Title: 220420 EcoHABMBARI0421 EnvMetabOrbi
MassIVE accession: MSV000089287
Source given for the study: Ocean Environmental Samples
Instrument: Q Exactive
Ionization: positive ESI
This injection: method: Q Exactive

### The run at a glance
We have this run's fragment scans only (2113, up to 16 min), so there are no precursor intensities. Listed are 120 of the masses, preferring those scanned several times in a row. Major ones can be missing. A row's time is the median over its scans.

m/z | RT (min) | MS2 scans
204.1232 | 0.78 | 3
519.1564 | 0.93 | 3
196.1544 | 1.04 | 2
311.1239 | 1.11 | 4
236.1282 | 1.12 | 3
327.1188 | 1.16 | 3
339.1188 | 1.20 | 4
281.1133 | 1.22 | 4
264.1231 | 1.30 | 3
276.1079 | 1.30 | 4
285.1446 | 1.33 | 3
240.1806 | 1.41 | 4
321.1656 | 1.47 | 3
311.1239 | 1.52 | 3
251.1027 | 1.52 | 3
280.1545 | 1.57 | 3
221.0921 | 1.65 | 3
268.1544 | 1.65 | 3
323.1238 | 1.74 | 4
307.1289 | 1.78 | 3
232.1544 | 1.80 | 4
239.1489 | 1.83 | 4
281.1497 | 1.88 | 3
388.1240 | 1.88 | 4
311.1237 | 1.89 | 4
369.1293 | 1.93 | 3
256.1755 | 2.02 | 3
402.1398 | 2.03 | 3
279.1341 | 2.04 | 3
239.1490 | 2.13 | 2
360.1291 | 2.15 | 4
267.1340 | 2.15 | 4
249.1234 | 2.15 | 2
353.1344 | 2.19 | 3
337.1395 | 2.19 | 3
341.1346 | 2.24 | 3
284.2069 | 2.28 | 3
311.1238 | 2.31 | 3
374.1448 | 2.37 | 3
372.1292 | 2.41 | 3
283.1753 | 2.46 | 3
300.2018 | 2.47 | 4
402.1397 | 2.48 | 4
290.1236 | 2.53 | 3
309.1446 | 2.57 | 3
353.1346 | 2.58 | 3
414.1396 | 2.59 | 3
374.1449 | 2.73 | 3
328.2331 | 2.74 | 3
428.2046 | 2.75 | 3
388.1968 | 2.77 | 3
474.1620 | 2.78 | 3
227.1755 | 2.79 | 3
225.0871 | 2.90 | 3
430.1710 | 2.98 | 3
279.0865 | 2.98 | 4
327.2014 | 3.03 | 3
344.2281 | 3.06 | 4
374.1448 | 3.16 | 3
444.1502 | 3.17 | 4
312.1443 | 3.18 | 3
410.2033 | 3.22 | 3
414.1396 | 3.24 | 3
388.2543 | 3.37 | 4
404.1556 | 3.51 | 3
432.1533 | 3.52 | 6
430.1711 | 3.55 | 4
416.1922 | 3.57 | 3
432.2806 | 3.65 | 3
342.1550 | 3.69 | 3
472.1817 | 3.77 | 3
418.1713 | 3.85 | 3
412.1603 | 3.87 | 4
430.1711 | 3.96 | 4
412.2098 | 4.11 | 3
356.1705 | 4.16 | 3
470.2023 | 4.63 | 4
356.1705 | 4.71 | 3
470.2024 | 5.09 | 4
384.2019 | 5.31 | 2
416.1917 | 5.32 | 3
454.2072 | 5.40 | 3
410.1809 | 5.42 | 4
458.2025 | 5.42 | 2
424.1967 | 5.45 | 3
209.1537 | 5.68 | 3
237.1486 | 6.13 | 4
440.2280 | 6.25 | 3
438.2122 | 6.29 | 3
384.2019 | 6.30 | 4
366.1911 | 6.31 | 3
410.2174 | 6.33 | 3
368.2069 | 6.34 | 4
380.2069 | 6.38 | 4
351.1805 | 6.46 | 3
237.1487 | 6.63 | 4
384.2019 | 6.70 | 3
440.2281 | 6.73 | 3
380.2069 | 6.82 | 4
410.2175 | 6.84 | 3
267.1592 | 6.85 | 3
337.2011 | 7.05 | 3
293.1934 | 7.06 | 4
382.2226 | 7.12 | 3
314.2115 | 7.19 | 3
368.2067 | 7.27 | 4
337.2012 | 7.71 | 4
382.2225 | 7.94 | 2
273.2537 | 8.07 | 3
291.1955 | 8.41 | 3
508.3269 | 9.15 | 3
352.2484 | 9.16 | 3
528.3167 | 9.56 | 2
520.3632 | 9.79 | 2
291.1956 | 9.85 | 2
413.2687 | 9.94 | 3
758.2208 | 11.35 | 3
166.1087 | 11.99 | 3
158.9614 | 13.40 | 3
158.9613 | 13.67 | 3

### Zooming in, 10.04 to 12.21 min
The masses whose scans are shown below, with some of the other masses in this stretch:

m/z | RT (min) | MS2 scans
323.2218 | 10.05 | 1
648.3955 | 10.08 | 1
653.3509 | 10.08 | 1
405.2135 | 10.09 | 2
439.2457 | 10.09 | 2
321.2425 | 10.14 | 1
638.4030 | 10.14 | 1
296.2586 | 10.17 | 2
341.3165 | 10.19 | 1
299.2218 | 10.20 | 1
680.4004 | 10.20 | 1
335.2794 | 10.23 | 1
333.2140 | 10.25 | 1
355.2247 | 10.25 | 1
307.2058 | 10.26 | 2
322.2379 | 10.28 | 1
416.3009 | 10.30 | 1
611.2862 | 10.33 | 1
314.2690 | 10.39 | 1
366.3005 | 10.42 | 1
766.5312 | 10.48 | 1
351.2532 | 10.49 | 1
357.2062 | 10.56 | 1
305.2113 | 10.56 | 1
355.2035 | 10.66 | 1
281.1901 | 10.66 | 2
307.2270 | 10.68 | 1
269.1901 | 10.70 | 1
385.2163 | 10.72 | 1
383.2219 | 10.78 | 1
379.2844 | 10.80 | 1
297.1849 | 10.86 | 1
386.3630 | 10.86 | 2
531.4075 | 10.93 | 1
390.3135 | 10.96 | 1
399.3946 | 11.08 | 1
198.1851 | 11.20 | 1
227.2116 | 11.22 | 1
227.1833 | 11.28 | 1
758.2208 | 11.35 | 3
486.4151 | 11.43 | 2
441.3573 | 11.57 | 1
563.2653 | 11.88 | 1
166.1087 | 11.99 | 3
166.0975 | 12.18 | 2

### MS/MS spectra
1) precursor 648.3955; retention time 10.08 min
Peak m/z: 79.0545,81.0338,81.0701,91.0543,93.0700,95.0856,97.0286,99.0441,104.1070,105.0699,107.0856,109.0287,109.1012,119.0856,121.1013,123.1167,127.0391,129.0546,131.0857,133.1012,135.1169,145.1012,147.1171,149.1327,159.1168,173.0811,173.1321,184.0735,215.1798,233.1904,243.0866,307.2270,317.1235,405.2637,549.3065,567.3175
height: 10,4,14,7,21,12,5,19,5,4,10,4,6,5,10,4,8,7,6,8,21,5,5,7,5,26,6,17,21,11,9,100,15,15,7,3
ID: C32H58NO12+; most likely C32H54O12 as [M+NH4]+. No structure assigned.
Peak assignments: 79.0545 C6H7+; 81.0701 C6H9+; 91.0543 C7H7+; 93.0700 C7H9+; 95.0856 C7H11+; 97.0286 C5H5O2+; 99.0441 C5H7O2+; 105.0699 C8H9+; 107.0856 C8H11+; 109.0287 C6H5O2+; 109.1012 C8H13+; 119.0856 C9H11+; 121.1013 C9H13+; 123.1167 C9H15+; 127.0391 C6H7O3+; 129.0546 C6H9O3+; 131.0857 C10H11+; 133.1012 C10H13+; 135.1169 C10H15+; 145.1012 C11H13+; 147.1171 C11H15+; 149.1327 C11H17+; 159.1168 C12H15+; 173.0811 C8H13O4+; 173.1321 C13H17+; 215.1798 C16H23+; 233.1904 C16H25O+; 243.0866 C11H15O6+; 307.2270 C19H31O3+; 317.1235 C14H21O8+; 549.3065 C30H45O9+

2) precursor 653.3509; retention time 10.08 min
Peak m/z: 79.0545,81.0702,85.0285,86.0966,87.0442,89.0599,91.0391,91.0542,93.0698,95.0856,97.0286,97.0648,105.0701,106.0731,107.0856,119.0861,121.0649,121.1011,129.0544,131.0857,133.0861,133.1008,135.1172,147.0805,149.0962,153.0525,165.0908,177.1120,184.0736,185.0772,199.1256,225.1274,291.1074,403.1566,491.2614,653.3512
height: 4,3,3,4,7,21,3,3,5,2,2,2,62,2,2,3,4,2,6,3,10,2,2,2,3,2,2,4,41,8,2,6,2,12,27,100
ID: Elutes with scan 1, and the two masses fit one molecule, C32H54O12, as [M+NH4]+ there and [M+Na]+ here. From this scan alone: By mass alone: 133.0861 C6H13O3+, 131.0857 C10H11+, 129.0544 C6H9O3+, 121.0649 C8H9O+, 105.0701 C8H9+, 93.0698 C7H9+, 91.0542 C7H7+, 89.0599 C4H9O2+, 87.0442 C4H7O2+, 86.0966 C5H12N+, 85.0285 C4H5O2+, 79.0545 C6H7+. Often a marker: 133.0861 (polyethylene glycol unit), 89.0599 (polyethylene glycol unit); isomers are possible.

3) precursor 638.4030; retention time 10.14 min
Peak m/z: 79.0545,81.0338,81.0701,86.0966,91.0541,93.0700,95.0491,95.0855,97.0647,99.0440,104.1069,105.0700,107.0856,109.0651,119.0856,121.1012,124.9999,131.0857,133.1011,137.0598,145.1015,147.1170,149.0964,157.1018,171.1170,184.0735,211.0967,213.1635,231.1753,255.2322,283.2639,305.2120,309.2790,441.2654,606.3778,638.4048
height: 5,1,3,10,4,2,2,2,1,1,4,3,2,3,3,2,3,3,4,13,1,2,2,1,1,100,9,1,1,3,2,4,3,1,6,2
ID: Candidate ion formulas, none certain: C31H61NO10P+ 0.82. If right, neutral C31H60NO10P, [M+H]+. If C31H61NO10P+: peaks explained: 606.3778 C30H57NO9P+, 305.2120 C19H29O3+, 211.0967 C11H15O4+, 184.0735 C5H15NO4P+, 137.0598 C8H9O2+, 86.0966 C5H12N+, 79.0545 C6H7+.

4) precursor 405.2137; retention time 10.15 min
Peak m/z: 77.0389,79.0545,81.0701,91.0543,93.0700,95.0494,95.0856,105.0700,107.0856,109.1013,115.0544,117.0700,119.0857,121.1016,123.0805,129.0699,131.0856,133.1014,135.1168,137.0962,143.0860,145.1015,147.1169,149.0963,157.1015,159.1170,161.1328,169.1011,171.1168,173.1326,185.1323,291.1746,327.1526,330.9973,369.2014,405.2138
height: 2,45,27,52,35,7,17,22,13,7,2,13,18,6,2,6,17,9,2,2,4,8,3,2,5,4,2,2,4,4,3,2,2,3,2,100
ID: By mass alone: 173.1326 C13H17+, 171.1168 C13H15+, 159.1170 C12H15+, 157.1015 C12H13+, 145.1015 C11H13+, 143.0860 C11H11+, 133.1014 C10H13+, 131.0856 C10H11+, 129.0699 C10H9+, 121.1016 C9H13+, 119.0857 C9H11+, 117.0700 C9H9+, 109.1013 C8H13+, 107.0856 C8H11+, 105.0700 C8H9+, 95.0856 C7H11+, 95.0494 C6H7O+, 93.0700 C7H9+, 91.0543 C7H7+, 81.0701 C6H9+, 79.0545 C6H7+. Often a marker: 91.0543 (benzyl or tropylium); isomers are possible. Candidate ion formulas, none certain: C20H29N4O5+ 0.49.

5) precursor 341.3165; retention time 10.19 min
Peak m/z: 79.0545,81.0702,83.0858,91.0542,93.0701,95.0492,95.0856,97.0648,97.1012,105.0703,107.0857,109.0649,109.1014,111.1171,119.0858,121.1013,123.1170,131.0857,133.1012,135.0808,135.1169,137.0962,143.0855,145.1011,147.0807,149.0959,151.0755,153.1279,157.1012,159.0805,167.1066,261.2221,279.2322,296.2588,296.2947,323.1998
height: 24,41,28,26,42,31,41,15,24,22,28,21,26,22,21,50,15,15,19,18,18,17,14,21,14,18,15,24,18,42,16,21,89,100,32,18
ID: C20H41N2O2+; most likely C20H40N2O2 as [M+H]+. No structure assigned. A better scan would help confirm this.
Peak assignments: 79.0545 C6H7+; 81.0702 C6H9+; 83.0858 C6H11+; 91.0542 C7H7+; 93.0701 C7H9+; 95.0492 C6H7O+; 95.0856 C7H11+; 97.0648 C6H9O+; 97.1012 C7H13+; 105.0703 C8H9+; 107.0857 C8H11+; 109.0649 C7H9O+; 109.1014 C8H13+; 111.1171 C8H15+; 119.0858 C9H11+; 121.1013 C9H13+; 123.1170 C9H15+; 131.0857 C10H11+; 133.1012 C10H13+; 135.0808 C9H11O+; 135.1169 C10H15+; 137.0962 C9H13O+; 143.0855 C11H11+; 145.1011 C11H13+; 147.0807 C10H11O+; 149.0959 C10H13O+; 151.0755 C9H11O2+; 153.1279 C10H17O+; 157.1012 C12H13+; 167.1066 C10H15O2+; 296.2588 C18H34NO2+; 296.2947 C19H38NO+

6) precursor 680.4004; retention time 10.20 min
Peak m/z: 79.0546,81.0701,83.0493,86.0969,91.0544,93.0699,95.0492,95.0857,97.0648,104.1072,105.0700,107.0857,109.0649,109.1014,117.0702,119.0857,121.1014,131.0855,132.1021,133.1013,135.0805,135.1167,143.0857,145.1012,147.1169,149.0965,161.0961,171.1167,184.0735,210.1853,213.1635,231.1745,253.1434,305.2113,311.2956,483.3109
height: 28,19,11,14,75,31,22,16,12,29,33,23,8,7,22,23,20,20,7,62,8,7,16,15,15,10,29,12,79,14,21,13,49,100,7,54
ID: Candidate ion formulas, none certain: C36H58NO11+ 0.78. If C36H58NO11+: assigned ions: 483.3109 C30H43O5+, 311.2956 C20H39O2+, 305.2113 C19H29O3+, 253.1434 C14H21O4+, 231.1745 C16H23O+, 213.1635 C16H21+, 210.1853 C13H24NO+, 171.1167 C13H15+, 161.0961 C11H13O+, 149.0965 C10H13O+, 147.1169 C11H15+, 145.1012 C11H13+, 143.0857 C11H11+, 135.1167 C10H15+, 135.0805 C9H11O+, 133.1013 C10H13+, 131.0855 C10H11+, 121.1014 C9H13+, 119.0857 C9H11+, 117.0702 C9H9+, 109.1014 C8H13+, 109.0649 C7H9O+, 107.0857 C8H11+, 105.0700 C8H9+, 97.0648 C6H9O+, 95.0857 C7H11+, 95.0492 C6H7O+, 93.0699 C7H9+, 91.0544 C7H7+, 83.0493 C5H7O+, 81.0701 C6H9+, 79.0546 C6H7+.

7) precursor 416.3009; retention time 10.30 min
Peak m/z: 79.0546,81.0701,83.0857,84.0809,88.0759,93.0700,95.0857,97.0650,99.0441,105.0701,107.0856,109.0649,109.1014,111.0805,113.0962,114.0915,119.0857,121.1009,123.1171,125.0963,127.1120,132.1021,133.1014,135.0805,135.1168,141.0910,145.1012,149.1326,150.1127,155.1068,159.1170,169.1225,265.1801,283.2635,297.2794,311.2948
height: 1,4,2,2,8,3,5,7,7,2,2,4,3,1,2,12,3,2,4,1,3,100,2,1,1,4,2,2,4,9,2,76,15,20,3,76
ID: Ion formula probably C22H42NO6+. This spectrum alone may not be enough to confirm it.
Peak assignments: 81.0701 C6H9+; 88.0759 C4H10NO+; 95.0857 C7H11+; 97.0650 C6H9O+; 99.0441 C5H7O2+; 114.0915 C6H12NO+; 132.1021 C6H14NO2+; 141.0910 C8H13O2+; 150.1127 C6H16NO3+; 155.1068 C9H15O2+; 169.1225 C10H17O2+; 283.2635 C18H35O2+; 311.2948 C20H39O2+

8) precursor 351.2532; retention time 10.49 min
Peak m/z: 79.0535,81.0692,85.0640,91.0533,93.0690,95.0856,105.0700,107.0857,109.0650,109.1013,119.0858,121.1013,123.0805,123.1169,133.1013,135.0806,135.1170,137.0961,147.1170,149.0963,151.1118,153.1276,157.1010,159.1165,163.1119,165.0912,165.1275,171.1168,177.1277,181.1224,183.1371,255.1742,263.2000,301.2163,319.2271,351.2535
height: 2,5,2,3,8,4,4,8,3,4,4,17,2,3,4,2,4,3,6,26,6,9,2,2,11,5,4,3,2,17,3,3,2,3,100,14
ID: C21H35O4+; most likely C21H34O4 as [M+H]+. No structure assigned.
Peak assignments: 81.0692 C6H9+; 93.0690 C7H9+; 95.0856 C7H11+; 107.0857 C8H11+; 109.1013 C8H13+; 121.1013 C9H13+; 147.1170 C11H15+; 149.0963 C10H13O+; 151.1118 C10H15O+; 153.1276 C10H17O+; 163.1119 C11H15O+; 165.0912 C10H13O2+; 181.1224 C11H17O2+; 319.2271 C20H31O3+; 351.2535 precursor

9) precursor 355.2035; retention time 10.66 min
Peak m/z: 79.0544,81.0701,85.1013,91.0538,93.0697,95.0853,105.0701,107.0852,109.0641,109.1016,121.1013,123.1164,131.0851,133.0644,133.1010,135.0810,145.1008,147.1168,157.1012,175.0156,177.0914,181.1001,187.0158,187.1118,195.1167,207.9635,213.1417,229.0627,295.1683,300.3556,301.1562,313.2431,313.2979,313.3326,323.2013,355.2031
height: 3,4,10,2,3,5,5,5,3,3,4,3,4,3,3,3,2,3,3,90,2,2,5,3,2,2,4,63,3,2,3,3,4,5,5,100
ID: C19H32O4P+; most likely C19H31O4P as [M+H]+. No structure assigned.
Peak assignments: 85.1013 C6H13+; 95.0853 C7H11+; 105.0701 C8H9+; 107.0852 C8H11+; 121.1013 C9H13+; 131.0851 C10H11+; 175.0156 C6H8O4P+; 187.0158 C7H8O4P+; 229.0627 C10H14O4P+; 355.2031 precursor

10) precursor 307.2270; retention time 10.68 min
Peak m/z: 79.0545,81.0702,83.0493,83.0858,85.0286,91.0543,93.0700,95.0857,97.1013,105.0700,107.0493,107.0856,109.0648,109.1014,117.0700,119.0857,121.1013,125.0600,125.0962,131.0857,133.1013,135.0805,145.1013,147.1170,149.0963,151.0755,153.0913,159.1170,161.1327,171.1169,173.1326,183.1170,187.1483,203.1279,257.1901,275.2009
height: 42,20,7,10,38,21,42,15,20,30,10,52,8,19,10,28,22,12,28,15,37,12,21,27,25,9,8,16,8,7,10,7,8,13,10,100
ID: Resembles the [M+H-2H2O]+ spectrum of FA 18:2;O3 (m/z 293.2111); the precursor differs by +CH2. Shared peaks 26, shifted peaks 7. That gives C19H31O3+. The scaffold is a hypothesis.
Peak assignments: 79.0545 C6H7+; 81.0702 C6H9+; 83.0858 C6H11+; 91.0543 C7H7+; 93.0700 C7H9+; 95.0857 C7H11+; 97.1013 C7H13+; 105.0700 C8H9+; 107.0493 C7H7O+; 107.0856 C8H11+; 109.0648 C7H9O+; 109.1014 C8H13+; 117.0700 C9H9+; 119.0857 C9H11+; 121.1013 C9H13+; 125.0962 C8H13O+; 131.0857 C10H11+; 133.1013 C10H13+; 135.0805 C9H11O+; 145.1013 C11H13+; 147.1170 C11H15+; 149.0963 C10H13O+; 159.1170 C12H15+; 161.1327 C12H17+; 173.1326 C13H17+; 187.1483 C14H19+; 257.1901 C18H25O+; 275.2009 C18H27O2+

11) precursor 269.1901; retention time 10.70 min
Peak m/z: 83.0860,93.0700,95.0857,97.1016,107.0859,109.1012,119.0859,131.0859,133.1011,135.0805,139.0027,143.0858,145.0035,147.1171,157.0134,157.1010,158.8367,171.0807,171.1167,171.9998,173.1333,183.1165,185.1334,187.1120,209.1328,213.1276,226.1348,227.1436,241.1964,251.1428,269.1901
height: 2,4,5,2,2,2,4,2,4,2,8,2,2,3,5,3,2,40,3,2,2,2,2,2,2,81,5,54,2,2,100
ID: The ion is C19H25O+.
Peak assignments: 93.0700 C7H9+; 95.0857 C7H11+; 119.0859 C9H11+; 133.1011 C10H13+; 157.1010 C12H13+; 171.0807 C12H11O+; 213.1276 C15H17O+; 227.1436 C16H19O+; 269.1901 precursor

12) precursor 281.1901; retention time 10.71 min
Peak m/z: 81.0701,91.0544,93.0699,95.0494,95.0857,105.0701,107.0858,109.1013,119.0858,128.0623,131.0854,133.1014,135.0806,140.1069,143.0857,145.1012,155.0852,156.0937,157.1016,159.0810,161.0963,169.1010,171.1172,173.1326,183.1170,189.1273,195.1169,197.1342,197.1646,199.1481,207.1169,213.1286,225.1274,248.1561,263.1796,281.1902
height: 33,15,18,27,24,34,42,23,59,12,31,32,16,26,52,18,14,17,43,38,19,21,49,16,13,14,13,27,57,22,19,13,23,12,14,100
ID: The ion is C20H25O+.
Peak assignments: 81.0701 C6H9+; 91.0544 C7H7+; 93.0699 C7H9+; 95.0494 C6H7O+; 95.0857 C7H11+; 105.0701 C8H9+; 107.0858 C8H11+; 109.1013 C8H13+; 119.0858 C9H11+; 128.0623 C10H8+•; 131.0854 C10H11+; 133.1014 C10H13+; 135.0806 C9H11O+; 143.0857 C11H11+; 145.1012 C11H13+; 155.0852 C12H11+; 156.0937 C12H12+•; 157.1016 C12H13+; 159.0810 C11H11O+; 161.0963 C11H13O+; 169.1010 C13H13+; 171.1172 C13H15+; 173.1326 C13H17+; 183.1170 C14H15+; 189.1273 C13H17O+; 195.1169 C15H15+; 199.1481 C15H19+; 207.1169 C16H15+; 213.1286 C15H17O+; 225.1274 C16H17O+; 248.1561 C19H20+•; 263.1796 C20H23+; 281.1902 precursor

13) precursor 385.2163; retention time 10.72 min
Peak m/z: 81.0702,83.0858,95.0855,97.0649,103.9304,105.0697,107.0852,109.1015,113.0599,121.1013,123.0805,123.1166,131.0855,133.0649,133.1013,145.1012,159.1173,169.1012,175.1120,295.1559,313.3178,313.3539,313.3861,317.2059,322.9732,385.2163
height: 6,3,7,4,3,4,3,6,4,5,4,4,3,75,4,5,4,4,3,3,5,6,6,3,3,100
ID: Candidate ion formulas, none certain: C27H29O2+ 0.68. If C27H29O2+: fragment formulas: 169.1012 C13H13+, 159.1173 C12H15+, 145.1012 C11H13+, 133.1013 C10H13+, 133.0649 C9H9O+, 123.1166 C9H15+, 123.0805 C8H11O+, 121.1013 C9H13+, 113.0599 C6H9O2+, 109.1015 C8H13+, 105.0697 C8H9+, 97.0649 C6H9O+, 95.0855 C7H11+, 81.0702 C6H9+.

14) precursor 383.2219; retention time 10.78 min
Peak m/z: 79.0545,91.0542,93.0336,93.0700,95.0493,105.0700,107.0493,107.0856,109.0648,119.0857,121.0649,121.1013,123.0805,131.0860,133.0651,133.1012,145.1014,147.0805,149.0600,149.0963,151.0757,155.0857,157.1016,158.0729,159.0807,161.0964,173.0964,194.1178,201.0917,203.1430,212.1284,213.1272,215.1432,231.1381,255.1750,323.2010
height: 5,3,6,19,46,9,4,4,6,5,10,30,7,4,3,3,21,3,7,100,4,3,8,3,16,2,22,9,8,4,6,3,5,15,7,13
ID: The ion is C24H31O4+.
Peak assignments: 79.0545 C6H7+; 93.0336 C6H5O+; 93.0700 C7H9+; 95.0493 C6H7O+; 105.0700 C8H9+; 107.0493 C7H7O+; 109.0648 C7H9O+; 119.0857 C9H11+; 121.0649 C8H9O+; 121.1013 C9H13+; 123.0805 C8H11O+; 131.0860 C10H11+; 145.1014 C11H13+; 149.0600 C9H9O2+; 149.0963 C10H13O+; 157.1016 C12H13+; 159.0807 C11H11O+; 173.0964 C12H13O+; 201.0917 C13H13O2+; 215.1432 C15H19O+; 231.1381 C15H19O2+; 255.1750 C18H23O+; 323.2010 C22H27O2+

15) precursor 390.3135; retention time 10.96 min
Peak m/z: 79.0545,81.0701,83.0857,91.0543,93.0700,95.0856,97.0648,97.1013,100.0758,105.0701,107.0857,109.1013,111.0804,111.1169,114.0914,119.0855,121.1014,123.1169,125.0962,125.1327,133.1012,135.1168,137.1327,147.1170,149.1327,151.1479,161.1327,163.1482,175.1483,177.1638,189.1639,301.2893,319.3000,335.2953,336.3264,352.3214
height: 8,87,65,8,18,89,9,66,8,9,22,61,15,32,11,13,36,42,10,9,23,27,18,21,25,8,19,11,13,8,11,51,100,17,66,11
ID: By mass alone: 163.1482 C12H19+, 161.1327 C12H17+, 151.1479 C11H19+, 149.1327 C11H17+, 147.1170 C11H15+, 137.1327 C10H17+, 135.1168 C10H15+, 133.1012 C10H13+, 125.1327 C9H17+, 125.0962 C8H13O+, 123.1169 C9H15+, 121.1014 C9H13+, 119.0855 C9H11+, 114.0914 C6H12NO+, 111.1169 C8H15+, 111.0804 C7H11O+, 109.1013 C8H13+, 107.0857 C8H11+, 105.0701 C8H9+, 100.0758 C5H10NO+, 97.1013 C7H13+, 97.0648 C6H9O+, 95.0856 C7H11+, 93.0700 C7H9+, 91.0543 C7H7+, 83.0857 C6H11+, 81.0701 C6H9+, 79.0545 C6H7+. Candidate ion formulas, none certain: C21H45NO3P+ 0.16.

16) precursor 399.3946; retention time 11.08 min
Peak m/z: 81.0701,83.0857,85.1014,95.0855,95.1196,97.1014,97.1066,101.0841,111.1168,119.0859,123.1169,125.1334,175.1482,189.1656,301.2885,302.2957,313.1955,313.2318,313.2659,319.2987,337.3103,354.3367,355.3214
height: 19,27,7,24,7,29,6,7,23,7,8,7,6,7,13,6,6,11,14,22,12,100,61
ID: Losses from the precursor: C2H7N to 354.3367. By mass alone: 123.1169 C9H15+, 119.0859 C9H11+, 111.1168 C8H15+, 97.1014 C7H13+, 95.0855 C7H11+, 85.1014 C6H13+, 83.0857 C6H11+, 81.0701 C6H9+.

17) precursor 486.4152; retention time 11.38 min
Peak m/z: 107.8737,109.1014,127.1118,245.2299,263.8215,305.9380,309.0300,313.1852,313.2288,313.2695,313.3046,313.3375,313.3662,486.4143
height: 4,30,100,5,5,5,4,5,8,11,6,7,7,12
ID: The ion is C28H56NO5+. A better scan would help confirm this.
Peak assignments: 109.1014 C8H13+; 127.1118 C8H15O+; 486.4143 precursor

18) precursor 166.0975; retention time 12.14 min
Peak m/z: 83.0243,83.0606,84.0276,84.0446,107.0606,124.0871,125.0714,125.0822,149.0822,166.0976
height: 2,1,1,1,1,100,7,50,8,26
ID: C8H12N3O+; most likely C8H11N3O as [M+H]+. No structure assigned.
Peak assignments: 124.0871 C6H10N3+; 125.0714 C6H9N2O+; 166.0976 precursor
Ranked candidates for C8H11N3O [M+H]+: N-(2,5-dimethylpyrimidin-4-yl)acetamide, CC(=O)Nc1nc(C)ncc1C (in silico): 0.09; CC(=O)Nc1cnc(C)nc1C (in silico): 0.04; CC(=O)Nc1nc(C)cnc1C (in silico): 0.04; not listed: 0.83

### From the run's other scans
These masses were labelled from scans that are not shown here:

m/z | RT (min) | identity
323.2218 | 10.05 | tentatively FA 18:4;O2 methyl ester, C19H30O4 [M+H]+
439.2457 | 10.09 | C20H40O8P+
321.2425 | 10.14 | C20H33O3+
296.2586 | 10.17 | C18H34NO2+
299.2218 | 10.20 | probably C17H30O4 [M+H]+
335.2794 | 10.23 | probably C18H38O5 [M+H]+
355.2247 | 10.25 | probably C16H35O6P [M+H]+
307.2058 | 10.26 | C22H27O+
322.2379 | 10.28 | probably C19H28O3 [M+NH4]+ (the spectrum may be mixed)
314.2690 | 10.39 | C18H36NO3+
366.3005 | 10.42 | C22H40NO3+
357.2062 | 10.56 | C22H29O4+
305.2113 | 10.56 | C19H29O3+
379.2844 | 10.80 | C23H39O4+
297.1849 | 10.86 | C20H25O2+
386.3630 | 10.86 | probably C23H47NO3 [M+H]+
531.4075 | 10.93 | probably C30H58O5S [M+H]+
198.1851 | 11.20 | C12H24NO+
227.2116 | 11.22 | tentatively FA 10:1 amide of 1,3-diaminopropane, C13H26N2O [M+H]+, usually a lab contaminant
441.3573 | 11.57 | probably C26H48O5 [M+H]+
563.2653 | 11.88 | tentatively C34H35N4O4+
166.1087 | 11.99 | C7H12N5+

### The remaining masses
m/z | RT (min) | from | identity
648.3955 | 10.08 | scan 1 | probably C32H54O12 [M+NH4]+
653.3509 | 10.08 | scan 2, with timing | probably [M+Na]+ of the molecule that gives 648.3955 (C32H54O12)
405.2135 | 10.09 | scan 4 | unassigned
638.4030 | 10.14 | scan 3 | unassigned
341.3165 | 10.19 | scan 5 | probably C20H40N2O2 [M+H]+
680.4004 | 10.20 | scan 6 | unassigned
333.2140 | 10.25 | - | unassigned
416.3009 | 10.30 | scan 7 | tentatively C22H42NO6+
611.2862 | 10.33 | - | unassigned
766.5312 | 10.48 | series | likely an ethoxylated polymer, in a series with steps of C2H4O
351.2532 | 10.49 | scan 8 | probably C21H34O4 [M+H]+
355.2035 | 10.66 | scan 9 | probably C19H31O4P [M+H]+
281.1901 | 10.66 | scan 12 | C20H25O+
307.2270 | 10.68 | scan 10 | C19H31O3+
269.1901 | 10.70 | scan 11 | C19H25O+
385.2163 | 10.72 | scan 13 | unassigned
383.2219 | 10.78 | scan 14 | C24H31O4+
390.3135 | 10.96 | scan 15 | unassigned
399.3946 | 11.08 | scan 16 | unassigned
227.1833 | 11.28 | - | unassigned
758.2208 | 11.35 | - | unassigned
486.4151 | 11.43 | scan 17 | probably C28H56NO5+
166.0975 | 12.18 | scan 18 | probably C8H11N3O [M+H]+

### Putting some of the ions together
- At 10.08 min, 2 masses probably come from one molecule, C32H54O12: 648.3955 [M+NH4]+ and 653.3509 [M+Na]+.